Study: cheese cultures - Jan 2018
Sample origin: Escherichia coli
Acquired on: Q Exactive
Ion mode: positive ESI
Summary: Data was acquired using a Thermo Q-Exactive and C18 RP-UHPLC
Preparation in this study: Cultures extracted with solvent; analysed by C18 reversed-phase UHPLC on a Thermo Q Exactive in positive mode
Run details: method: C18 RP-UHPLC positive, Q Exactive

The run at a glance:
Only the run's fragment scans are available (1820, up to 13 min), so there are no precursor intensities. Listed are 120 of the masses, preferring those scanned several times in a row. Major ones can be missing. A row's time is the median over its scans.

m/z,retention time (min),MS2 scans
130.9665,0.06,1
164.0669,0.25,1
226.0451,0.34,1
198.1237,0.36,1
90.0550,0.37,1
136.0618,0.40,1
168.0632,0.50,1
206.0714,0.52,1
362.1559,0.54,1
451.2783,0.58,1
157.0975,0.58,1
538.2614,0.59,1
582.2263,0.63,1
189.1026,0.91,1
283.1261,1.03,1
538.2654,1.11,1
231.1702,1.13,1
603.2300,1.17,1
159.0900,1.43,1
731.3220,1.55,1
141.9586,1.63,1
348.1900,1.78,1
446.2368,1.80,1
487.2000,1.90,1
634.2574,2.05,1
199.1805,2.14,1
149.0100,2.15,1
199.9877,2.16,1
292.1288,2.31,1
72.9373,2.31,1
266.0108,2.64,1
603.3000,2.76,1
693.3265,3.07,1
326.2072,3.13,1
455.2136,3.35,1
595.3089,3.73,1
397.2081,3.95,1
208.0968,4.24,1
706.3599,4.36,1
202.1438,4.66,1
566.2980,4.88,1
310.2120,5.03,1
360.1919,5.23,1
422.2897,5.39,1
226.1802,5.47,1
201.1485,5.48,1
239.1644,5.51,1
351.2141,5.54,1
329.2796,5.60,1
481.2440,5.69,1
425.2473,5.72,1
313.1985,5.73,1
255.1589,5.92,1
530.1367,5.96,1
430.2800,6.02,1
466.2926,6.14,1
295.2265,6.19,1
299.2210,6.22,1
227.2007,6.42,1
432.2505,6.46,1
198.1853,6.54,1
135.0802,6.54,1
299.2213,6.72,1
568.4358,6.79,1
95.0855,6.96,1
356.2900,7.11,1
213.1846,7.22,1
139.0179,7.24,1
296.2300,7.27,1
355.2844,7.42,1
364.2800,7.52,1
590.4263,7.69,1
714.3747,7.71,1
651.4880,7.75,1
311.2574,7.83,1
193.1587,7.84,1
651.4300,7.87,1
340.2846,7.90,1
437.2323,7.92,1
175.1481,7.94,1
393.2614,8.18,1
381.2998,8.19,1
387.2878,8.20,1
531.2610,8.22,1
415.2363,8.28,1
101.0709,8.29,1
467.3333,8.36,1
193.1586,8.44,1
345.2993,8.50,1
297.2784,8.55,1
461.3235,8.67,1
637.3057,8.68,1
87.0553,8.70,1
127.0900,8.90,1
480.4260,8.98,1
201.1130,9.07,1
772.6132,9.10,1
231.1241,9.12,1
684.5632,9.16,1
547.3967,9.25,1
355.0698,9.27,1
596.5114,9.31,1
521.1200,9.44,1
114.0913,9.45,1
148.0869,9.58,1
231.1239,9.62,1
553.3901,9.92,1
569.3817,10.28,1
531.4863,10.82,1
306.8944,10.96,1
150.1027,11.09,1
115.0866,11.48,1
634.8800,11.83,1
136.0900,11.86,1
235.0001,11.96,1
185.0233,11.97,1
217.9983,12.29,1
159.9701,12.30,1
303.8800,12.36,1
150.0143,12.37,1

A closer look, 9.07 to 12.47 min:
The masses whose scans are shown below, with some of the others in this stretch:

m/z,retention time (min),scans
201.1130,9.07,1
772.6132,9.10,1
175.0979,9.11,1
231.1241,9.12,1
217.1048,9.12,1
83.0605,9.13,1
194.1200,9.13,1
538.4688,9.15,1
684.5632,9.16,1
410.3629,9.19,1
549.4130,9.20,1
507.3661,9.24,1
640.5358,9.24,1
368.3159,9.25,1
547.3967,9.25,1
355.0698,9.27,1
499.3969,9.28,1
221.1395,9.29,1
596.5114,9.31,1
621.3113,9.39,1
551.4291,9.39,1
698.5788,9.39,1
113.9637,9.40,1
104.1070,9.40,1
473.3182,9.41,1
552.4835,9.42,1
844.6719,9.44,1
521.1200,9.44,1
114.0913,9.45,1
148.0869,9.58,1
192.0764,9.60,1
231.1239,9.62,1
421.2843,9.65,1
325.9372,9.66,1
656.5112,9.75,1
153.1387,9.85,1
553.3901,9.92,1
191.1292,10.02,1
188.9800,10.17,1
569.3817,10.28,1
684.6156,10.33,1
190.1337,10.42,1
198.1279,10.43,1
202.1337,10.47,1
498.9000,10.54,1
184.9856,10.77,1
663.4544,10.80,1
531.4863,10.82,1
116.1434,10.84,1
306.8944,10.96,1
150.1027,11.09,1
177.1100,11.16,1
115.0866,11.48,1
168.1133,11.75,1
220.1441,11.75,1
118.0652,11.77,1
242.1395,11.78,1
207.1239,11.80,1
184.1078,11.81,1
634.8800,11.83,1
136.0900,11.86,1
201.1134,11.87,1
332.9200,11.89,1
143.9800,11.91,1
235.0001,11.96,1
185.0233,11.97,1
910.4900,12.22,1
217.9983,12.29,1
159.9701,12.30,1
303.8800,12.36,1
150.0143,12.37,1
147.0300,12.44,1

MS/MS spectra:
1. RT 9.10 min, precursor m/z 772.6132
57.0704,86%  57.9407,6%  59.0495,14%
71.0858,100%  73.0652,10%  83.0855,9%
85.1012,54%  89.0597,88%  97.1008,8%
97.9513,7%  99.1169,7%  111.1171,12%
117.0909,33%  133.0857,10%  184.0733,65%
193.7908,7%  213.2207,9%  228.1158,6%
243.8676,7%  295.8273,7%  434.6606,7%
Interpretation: Low-mass fragments fit 133.0857 C6H13O3+, 117.0909 C6H13O2+, 111.1171 C8H15+, 99.1169 C7H15+, 97.1008 C7H13+, 89.0597 C4H9O2+, 85.1012 C6H13+, 83.0855 C6H11+, 73.0652 C4H9O+, 71.0858 C5H11+, 59.0495 C3H7O+, 57.0704 C4H9+. Possible markers: 89.0597 (polyethylene glycol unit).

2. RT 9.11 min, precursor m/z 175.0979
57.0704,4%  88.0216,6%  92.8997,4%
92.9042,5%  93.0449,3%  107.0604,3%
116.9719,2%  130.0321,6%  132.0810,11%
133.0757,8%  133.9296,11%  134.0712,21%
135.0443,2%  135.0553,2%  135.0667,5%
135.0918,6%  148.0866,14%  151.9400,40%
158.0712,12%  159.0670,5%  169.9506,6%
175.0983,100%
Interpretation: Tentative composition C9H11N4+. This spectrum alone may not be enough to confirm it.

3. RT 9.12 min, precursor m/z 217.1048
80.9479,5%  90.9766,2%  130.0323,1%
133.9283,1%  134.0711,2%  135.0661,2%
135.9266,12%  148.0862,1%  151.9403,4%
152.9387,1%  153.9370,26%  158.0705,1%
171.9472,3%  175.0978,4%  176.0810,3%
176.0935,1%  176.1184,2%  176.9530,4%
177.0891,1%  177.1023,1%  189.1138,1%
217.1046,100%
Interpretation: Reads as inorganic or metal-containing ion. This scan alone may not settle the call. Confidence 0.78.

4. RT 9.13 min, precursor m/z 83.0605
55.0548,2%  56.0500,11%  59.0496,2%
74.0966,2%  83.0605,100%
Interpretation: Tentatively Fomepizole, Cc1cn[nH]c1 (C4H6N2, [M+H]+). Confidence 0.52. Likely class: Azoles.
Ranked candidates for C4H6N2 [M+H]+: Fomepizole, Cc1cn[nH]c1, p=0.52; 4-methylimidazole, Cc1cnc[nH]1, p=0.06; N-methylpyrazole, Cn1cccn1, p=0.03; other, p=0.39
Annotated peaks: 56.0500 C3H6N+ (loss of HCN); 83.0605 C4H7N2+ (precursor)

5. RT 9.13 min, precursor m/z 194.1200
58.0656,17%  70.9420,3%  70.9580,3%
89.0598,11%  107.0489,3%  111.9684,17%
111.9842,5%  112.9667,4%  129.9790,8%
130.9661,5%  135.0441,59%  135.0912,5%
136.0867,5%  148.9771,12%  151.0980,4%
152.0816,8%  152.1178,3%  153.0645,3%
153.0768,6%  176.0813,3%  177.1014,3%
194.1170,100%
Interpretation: Likely formula C11H15NO2 ([M+H]+, ion C11H16NO2+). Confidence 0.82.
Annotated peaks: 58.0656 C3H8N+; 107.0489 C7H7O+ (loss of C4H9NO); 135.0441 C8H7O2+ (loss of C3H9N); 194.1170 C11H16NO2+ (precursor)

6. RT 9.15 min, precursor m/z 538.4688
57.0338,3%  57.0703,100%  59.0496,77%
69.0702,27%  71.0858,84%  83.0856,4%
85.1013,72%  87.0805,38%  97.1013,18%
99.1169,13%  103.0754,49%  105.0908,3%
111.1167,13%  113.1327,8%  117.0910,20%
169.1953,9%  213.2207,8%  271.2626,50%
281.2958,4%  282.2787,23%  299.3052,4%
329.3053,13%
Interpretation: Composition C29H64NO7+; not identified further. Confidence 0.93. Likely class: Organooxygen compounds.
Annotated peaks: 57.0703 C4H9+; 59.0496 C3H7O+; 69.0702 C5H9+; 71.0858 C5H11+; 85.1013 C6H13+; 87.0805 C5H11O+; 97.1013 C7H13+; 99.1169 C7H15+; 103.0754 C5H11O2+; 111.1167 C8H15+; 113.1327 C8H17+; 117.0910 C6H13O2+; 169.1953 C12H25+; 213.2207 C14H29O+; 271.2626 C17H35O2+; 282.2787 C18H36NO+

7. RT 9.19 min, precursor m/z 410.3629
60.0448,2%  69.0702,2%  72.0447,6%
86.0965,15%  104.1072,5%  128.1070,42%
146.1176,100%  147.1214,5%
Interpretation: Likely formula C25H47NO3 ([M+H]+, ion C25H48NO3+). Confidence 0.89. Likely class: Fatty Acyls.
Annotated peaks: 72.0447 C3H6NO+; 86.0965 C5H12N+; 104.1072 C5H14NO+; 128.1070 C7H14NO+; 146.1176 C7H16NO2+

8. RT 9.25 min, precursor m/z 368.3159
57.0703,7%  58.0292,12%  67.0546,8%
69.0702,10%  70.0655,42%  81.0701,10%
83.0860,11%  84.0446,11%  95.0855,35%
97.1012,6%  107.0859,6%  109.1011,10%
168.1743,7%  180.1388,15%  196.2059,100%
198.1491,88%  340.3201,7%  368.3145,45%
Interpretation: Tentative composition C22H42NO3+. Confidence 0.77.
Annotated peaks: 57.0703 C4H9+; 58.0292 C2H4NO+; 67.0546 C5H7+; 69.0702 C5H9+; 70.0655 C4H8N+; 81.0701 C6H9+; 83.0860 C6H11+; 84.0446 C4H6NO+; 95.0855 C7H11+; 97.1012 C7H13+; 107.0859 C8H11+; 109.1011 C8H13+; 168.1743 C11H22N+; 180.1388 C11H18NO+; 196.2059 C13H26N+; 198.1491 C11H20NO2+; 340.3201 C21H42NO2+ (loss of CO); 368.3145 C22H42NO3+ (precursor)

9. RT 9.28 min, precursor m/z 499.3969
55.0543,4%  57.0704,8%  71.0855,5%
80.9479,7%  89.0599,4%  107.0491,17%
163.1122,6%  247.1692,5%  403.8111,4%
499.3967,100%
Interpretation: Likely formula C27H56O6 ([M+Na]+, ion C27H56NaO6+). Confidence 0.92. Likely class: Organooxygen compounds. This ion alone may not settle the call.
Annotated peaks: 55.0543 C4H7+; 57.0704 C4H9+; 71.0855 C5H11+; 107.0491 C7H7O+; 163.1122 C11H15O+; 499.3967 C27H56NaO6+ (precursor)

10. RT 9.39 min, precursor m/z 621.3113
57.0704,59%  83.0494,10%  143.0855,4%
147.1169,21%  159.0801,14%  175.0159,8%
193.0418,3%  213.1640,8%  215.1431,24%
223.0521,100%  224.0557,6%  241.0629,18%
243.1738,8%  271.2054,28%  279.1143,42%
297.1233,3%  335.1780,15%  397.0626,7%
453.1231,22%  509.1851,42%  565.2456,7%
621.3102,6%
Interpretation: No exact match. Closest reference: Bis (2,4-di-tert-butylphenyl) pentaerythritol diphosphite, CC(C)(C)c1ccc(OP2OCC3(CO2)COP(Oc2ccc(C(C)(C)C)cc2C(C)(C)C)OC3)c(C(C)(C)C)c1 ([M+H]+ 605.3155), shifted by +15.9949 (+O). Likely C33H50O7P2, observed as [M+H]+. Suggests an extra oxygen (hydroxylated or oxidized form). The link is tentative.
Annotated peaks: 57.0704 C4H9+; 83.0494 C5H7O+; 143.0855 C11H11+; 147.1169 C11H15+; 159.0801 C11H11O+; 175.0159 C6H8O4P+; 213.1640 C16H21+; 215.1431 C15H19O+; 223.0521 C11H12O3P+; 241.0629 C11H14O4P+; 243.1738 C17H23O+; 271.2054 C19H27O+; 279.1143 C15H20O3P+; 453.1231 C21H27O7P2+; 509.1851 C25H35O7P2+; 621.3102 C33H51O7P2+ (precursor)

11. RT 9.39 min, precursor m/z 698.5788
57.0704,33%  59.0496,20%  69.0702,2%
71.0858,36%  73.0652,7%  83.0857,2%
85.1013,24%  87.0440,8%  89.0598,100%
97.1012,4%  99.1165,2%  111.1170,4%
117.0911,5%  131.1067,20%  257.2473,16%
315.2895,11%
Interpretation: Tentatively CCCCCCCCCCCCCCOCC(C)OCC(C)OCC(C)OCC(C)OCC(C)OCCOCCOCCOCCO or a related isomer (C37H76O10, [M+NH4]+). Confidence 0.52. Likely class: Organooxygen compounds.
Annotated peaks: 57.0704 C4H9+; 59.0496 C3H7O+; 71.0858 C5H11+; 73.0652 C4H9O+; 85.1013 C6H13+; 87.0440 C4H7O2+; 97.1012 C7H13+; 111.1170 C8H15+; 117.0911 C6H13O2+; 131.1067 C7H15O2+; 257.2473 C16H33O2+; 315.2895 C19H39O3+

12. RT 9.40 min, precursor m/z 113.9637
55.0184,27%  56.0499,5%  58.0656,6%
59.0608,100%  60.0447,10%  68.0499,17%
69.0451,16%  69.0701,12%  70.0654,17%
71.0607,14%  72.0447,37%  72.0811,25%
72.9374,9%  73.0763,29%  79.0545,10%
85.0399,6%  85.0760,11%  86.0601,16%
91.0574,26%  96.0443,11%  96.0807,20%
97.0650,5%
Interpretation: No confident match or formula.

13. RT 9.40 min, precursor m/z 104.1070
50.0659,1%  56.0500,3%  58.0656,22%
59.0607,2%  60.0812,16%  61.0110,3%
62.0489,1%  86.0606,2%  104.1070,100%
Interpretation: Tentatively Choline, C[N+](C)(C)CCO or a related isomer (C5H14NO, [M]+). Confidence 0.60. Likely class: Organonitrogen compounds.
Ranked candidates for C5H14NO [M]+: Choline, C[N+](C)(C)CCO, p=0.45; other, p=0.55
Annotated peaks: 56.0500 C3H6N+; 58.0656 C3H8N+ (loss of C2H6O); 60.0812 C3H10N+ (loss of C2H4O); 104.1070 C5H14NO+ (precursor)

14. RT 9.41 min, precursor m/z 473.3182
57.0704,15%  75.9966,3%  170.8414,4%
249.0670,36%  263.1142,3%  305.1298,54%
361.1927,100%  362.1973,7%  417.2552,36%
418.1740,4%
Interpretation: Likely formula C29H45O3P ([M+H]+, ion C29H46O3P+). Confidence 0.92. Likely class: Benzene and substituted derivatives.
Ranked candidates for C29H45O3P [M+H]+: CC(C)(C)c1ccc(OP(C)(=O)Oc2ccc(C(C)(C)C)cc2C(C)(C)C)c(C(C)(C)C)c1, p=0.25; bis(2,4-ditert-butylphenyl) methyl phosphite, COP(Oc1ccc(C(C)(C)C)cc1C(C)(C)C)Oc1ccc(C(C)(C)C)cc1C(C)(C)C, p=0.14; Cc1cc(C(C)(C)C)c(OP(O)Oc2ccc(C(C)(C)C)cc2C(C)(C)C)c(C(C)(C)C)c1, p=0.11; other, p=0.50
Annotated peaks: 57.0704 C4H9+; 249.0670 C13H14O3P+; 305.1298 C17H22O3P+; 361.1927 C21H30O3P+; 417.2552 C25H38O3P+ (loss of C4H8)

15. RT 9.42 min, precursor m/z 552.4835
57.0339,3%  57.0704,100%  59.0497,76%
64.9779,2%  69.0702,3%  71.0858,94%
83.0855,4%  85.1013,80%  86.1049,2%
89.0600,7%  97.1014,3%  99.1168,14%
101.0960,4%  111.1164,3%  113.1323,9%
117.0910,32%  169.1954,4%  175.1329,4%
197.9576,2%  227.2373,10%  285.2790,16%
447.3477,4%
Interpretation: Likely formula C30H62O7 ([M+NH4]+, ion C30H66NO7+). Confidence 0.81.
Ranked candidates for C30H62O7 [M+NH4]+: CCCCCCCCCCCCOCC(C)OCC(C)OCC(C)OCC(C)OCC(C)OCC(C)O, p=0.38; CCCCCCCCCCCCCCCOCC(C)OCC(C)OCC(C)OCCOCCOCCO, p=0.05; other, p=0.57
Annotated peaks: 57.0704 C4H9+; 59.0497 C3H7O+; 71.0858 C5H11+; 85.1013 C6H13+; 99.1168 C7H15+; 113.1323 C8H17+; 117.0910 C6H13O2+; 169.1954 C12H25+; 227.2373 C15H31O+; 285.2790 C18H37O2+

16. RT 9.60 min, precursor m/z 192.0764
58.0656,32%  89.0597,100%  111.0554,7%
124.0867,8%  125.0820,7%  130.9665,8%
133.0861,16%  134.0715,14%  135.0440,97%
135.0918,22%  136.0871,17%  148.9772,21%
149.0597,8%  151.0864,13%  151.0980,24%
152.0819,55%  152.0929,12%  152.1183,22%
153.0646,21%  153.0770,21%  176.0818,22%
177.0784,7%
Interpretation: Likely formula C9H9N3O2 ([M+H]+, ion C9H10N3O2+).

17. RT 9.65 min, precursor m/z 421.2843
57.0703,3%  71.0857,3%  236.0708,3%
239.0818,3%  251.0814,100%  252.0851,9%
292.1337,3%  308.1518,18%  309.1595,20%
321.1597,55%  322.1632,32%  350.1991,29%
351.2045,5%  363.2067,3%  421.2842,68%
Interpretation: Likely formula C27H36N2O2 ([M+H]+, ion C27H37N2O2+). Confidence 0.99. Likely class: Anthracenes.
Ranked candidates for C27H36N2O2 [M+H]+: 1-(2-ethylhexylamino)-4-(pentylamino)anthracene-9,10-dione, CCCCCNc1ccc(NCC(CC)CCCC)c2c1C(=O)c1ccccc1C2=O, p=0.10; CCCCCCCCNc1ccc(NCCCCC)c2c1C(=O)c1ccccc1C2=O (in silico), p=0.09; CCCCC(CC)CNc1ccc(NCCC(C)C)c2c1C(=O)c1ccccc1C2=O, p=0.09; other, p=0.72
Annotated peaks: 251.0814 C15H11N2O2+; 308.1518 C19H20N2O2+•; 309.1595 C19H21N2O2+; 321.1597 C20H21N2O2+; 350.1991 C22H26N2O2+•; 421.2842 C27H37N2O2+ (precursor)

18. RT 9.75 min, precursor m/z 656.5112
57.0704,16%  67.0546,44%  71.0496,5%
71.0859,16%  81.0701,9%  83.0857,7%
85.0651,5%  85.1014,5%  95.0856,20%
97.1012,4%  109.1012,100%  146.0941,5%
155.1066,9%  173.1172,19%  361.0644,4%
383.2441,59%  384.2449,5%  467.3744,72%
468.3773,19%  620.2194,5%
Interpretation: Likely formula C37H66O8 ([M+NH4]+, ion C37H70NO8+). Confidence 0.92.
Annotated peaks: 57.0704 C4H9+; 67.0546 C5H7+; 71.0496 C4H7O+; 71.0859 C5H11+; 81.0701 C6H9+; 83.0857 C6H11+; 85.0651 C5H9O+; 85.1014 C6H13+; 95.0856 C7H11+; 97.1012 C7H13+; 109.1012 C8H13+; 155.1066 C9H15O2+; 173.1172 C9H17O3+; 383.2441 C21H35O6+; 467.3744 C28H51O5+

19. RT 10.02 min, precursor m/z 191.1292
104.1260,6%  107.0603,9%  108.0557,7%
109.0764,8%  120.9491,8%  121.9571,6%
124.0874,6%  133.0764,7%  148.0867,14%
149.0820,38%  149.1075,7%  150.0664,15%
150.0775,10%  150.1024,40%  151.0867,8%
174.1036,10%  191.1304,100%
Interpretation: Composition C10H15N4+; not identified further. Confidence 1.00.
Annotated peaks: 107.0603 C6H7N2+ (loss of C4H8N2); 108.0557 C5H6N3+ (loss of C5H9N); 109.0764 C6H9N2+ (loss of C4H6N2); 124.0874 C6H10N3+ (loss of C4H5N); 133.0764 C8H9N2+ (loss of C2H6N2); 148.0867 C8H10N3+ (loss of C2H5N); 149.0820 C7H9N4+ (loss of C3H6); 149.1075 C9H13N2+ (loss of CH2N2); 150.1024 C8H12N3+ (loss of C2H3N); 174.1036 C10H12N3+ (loss of NH3); 191.1304 C10H15N4+ (precursor)

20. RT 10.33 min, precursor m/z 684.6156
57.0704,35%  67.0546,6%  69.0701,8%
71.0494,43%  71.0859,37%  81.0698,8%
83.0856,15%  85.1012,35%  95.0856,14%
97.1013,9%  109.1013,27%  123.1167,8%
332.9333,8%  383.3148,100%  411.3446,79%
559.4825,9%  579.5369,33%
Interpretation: Composition C41H82NO6+; not identified further. Confidence 1.00. Likely class: Glycerolipids.
Annotated peaks: 57.0704 C4H9+; 67.0546 C5H7+; 69.0701 C5H9+; 71.0494 C4H7O+; 71.0859 C5H11+; 81.0698 C6H9+; 83.0856 C6H11+; 85.1012 C6H13+; 95.0856 C7H11+; 97.1013 C7H13+; 109.1013 C8H13+; 123.1167 C9H15+; 383.3148 C23H43O4+

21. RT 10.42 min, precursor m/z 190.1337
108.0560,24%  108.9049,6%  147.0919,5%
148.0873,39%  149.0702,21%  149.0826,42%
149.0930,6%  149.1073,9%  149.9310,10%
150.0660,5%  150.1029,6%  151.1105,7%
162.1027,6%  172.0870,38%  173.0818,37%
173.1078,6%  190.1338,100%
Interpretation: Tentative composition C11H16N3+.

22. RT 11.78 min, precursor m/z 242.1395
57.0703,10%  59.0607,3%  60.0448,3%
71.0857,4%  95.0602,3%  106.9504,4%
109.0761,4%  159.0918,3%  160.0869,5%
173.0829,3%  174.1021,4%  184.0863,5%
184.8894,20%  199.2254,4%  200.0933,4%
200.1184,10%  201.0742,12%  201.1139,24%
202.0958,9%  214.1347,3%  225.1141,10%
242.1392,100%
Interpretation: Mass differences fit NH3 to 225.1141, C3H6 to 200.0933. Low-mass fragments fit 174.1021 C10H12N3+, 160.0869 C9H10N3+, 159.0918 C10H11N2+, 109.0761 C6H9N2+, 95.0602 C5H7N2+, 71.0857 C5H11+, 60.0448 C2H6NO+, 59.0607 C2H7N2+, 57.0703 C4H9+.

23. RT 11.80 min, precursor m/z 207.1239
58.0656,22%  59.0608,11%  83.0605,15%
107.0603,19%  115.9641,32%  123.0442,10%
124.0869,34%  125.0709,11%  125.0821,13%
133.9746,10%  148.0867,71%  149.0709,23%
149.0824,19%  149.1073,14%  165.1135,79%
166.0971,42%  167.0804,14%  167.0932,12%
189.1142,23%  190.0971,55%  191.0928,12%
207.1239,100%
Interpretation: Composition C10H15N4O+; not identified further. Confidence 1.00.
Annotated peaks: 58.0656 C3H8N+; 59.0608 C2H7N2+; 83.0605 C4H7N2+; 107.0603 C6H7N2+; 124.0869 C6H10N3+ (loss of C4H5NO); 125.0709 C6H9N2O+ (loss of C4H6N2); 125.0821 C5H9N4+ (loss of C5H6O); 148.0867 C8H10N3+ (loss of C2H5NO); 149.0709 C8H9N2O+ (loss of C2H6N2); 149.0824 C7H9N4+ (loss of C3H6O); 149.1073 C9H13N2+ (loss of CH2N2O); 165.1135 C8H13N4+ (loss of C2H2O); 166.0971 C8H12N3O+ (loss of C2H3N); 167.0932 C7H11N4O+ (loss of C3H4); 189.1142 C10H13N4+ (loss of H2O); 190.0971 C10H12N3O+ (loss of NH3); 191.0928 C9H11N4O+ (loss of CH4); 207.1239 C10H15N4O+ (precursor)

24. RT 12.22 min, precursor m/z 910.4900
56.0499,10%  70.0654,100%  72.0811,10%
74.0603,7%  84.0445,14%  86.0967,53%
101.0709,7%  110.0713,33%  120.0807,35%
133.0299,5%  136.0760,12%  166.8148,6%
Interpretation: Low-mass fragments fit 136.0760 C8H10NO+, 120.0807 C8H10N+, 110.0713 C5H8N3+, 101.0709 C4H9N2O+, 86.0967 C5H12N+, 84.0445 C4H6NO+, 74.0603 C3H8NO+, 72.0811 C4H10N+, 70.0654 C4H8N+, 56.0499 C3H6N+. Possible markers: 120.0807 (phenylalanine immonium), 110.0713 (histidine immonium), 86.0967 (leucine or isoleucine immonium).

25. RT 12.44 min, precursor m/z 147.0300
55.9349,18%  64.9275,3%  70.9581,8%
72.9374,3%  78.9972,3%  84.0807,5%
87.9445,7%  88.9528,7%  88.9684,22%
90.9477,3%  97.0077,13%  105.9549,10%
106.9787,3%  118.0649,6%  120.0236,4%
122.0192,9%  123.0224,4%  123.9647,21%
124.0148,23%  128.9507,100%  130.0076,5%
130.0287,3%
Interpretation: No annotation.

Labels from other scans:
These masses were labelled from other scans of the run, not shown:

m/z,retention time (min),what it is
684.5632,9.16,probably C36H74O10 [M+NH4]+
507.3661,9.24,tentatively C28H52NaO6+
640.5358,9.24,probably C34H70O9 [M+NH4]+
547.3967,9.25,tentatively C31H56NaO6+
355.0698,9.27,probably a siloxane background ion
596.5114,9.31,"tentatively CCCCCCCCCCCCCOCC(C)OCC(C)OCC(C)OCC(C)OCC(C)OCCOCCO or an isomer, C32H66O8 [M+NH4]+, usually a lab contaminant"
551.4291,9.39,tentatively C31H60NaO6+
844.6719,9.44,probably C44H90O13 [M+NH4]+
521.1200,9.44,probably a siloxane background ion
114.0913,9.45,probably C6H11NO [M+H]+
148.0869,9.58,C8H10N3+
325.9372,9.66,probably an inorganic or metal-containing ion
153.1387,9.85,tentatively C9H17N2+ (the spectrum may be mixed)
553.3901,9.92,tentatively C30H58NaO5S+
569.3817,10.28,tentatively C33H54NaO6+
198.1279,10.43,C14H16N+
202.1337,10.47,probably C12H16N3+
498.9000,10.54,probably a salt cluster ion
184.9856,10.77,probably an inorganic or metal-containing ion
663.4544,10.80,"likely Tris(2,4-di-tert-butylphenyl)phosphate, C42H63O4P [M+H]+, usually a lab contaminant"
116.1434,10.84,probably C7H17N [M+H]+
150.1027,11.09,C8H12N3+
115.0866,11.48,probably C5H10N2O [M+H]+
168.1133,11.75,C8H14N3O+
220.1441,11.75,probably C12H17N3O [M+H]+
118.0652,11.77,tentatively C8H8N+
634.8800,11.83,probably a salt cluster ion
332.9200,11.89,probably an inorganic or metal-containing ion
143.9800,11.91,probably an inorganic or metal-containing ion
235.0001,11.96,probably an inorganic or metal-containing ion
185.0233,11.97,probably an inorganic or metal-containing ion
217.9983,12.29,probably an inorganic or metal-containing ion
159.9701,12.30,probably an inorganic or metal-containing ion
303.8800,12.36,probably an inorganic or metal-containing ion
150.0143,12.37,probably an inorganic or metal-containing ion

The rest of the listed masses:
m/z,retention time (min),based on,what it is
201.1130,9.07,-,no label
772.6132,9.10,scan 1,no label
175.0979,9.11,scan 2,tentatively C9H11N4+
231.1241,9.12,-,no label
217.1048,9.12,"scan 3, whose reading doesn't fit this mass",no label
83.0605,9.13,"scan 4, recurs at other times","tentatively Fomepizole, C4H6N2 [M+H]+ (perhaps background, or a peak's tail)"
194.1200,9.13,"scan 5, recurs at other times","probably C11H15NO2 [M+H]+ (perhaps background, or a peak's tail)"
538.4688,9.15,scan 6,"C29H64NO7+, in a PEG-type series, so probably a contaminant"
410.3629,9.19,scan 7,probably C25H47NO3 [M+H]+
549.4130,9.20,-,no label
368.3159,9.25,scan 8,tentatively C22H42NO3+
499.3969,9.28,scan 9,probably C27H56O6 [M+Na]+
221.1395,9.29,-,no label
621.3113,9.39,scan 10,probably C33H50O7P2 [M+H]+
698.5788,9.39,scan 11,"tentatively CCCCCCCCCCCCCCOCC(C)OCC(C)OCC(C)OCC(C)OCC(C)OCCOCCOCCOCCO or an isomer, C37H76O10 [M+NH4]+, usually a lab contaminant"
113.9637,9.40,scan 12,no label
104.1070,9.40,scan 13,"tentatively Choline or an isomer, C5H14NO [M]+"
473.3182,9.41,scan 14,probably C29H45O3P [M+H]+
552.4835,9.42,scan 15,probably C30H62O7 [M+NH4]+
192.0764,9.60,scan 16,probably C9H9N3O2 [M+H]+
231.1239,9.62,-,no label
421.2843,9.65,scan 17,probably C27H36N2O2 [M+H]+
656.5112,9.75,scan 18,probably C37H66O8 [M+NH4]+
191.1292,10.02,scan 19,C10H15N4+
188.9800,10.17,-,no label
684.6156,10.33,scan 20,C41H82NO6+
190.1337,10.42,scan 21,tentatively C11H16N3+
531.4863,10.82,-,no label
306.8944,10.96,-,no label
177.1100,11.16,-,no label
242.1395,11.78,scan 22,no label
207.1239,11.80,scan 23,C10H15N4O+
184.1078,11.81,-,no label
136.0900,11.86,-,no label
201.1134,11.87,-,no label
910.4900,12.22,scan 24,no label
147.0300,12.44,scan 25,no label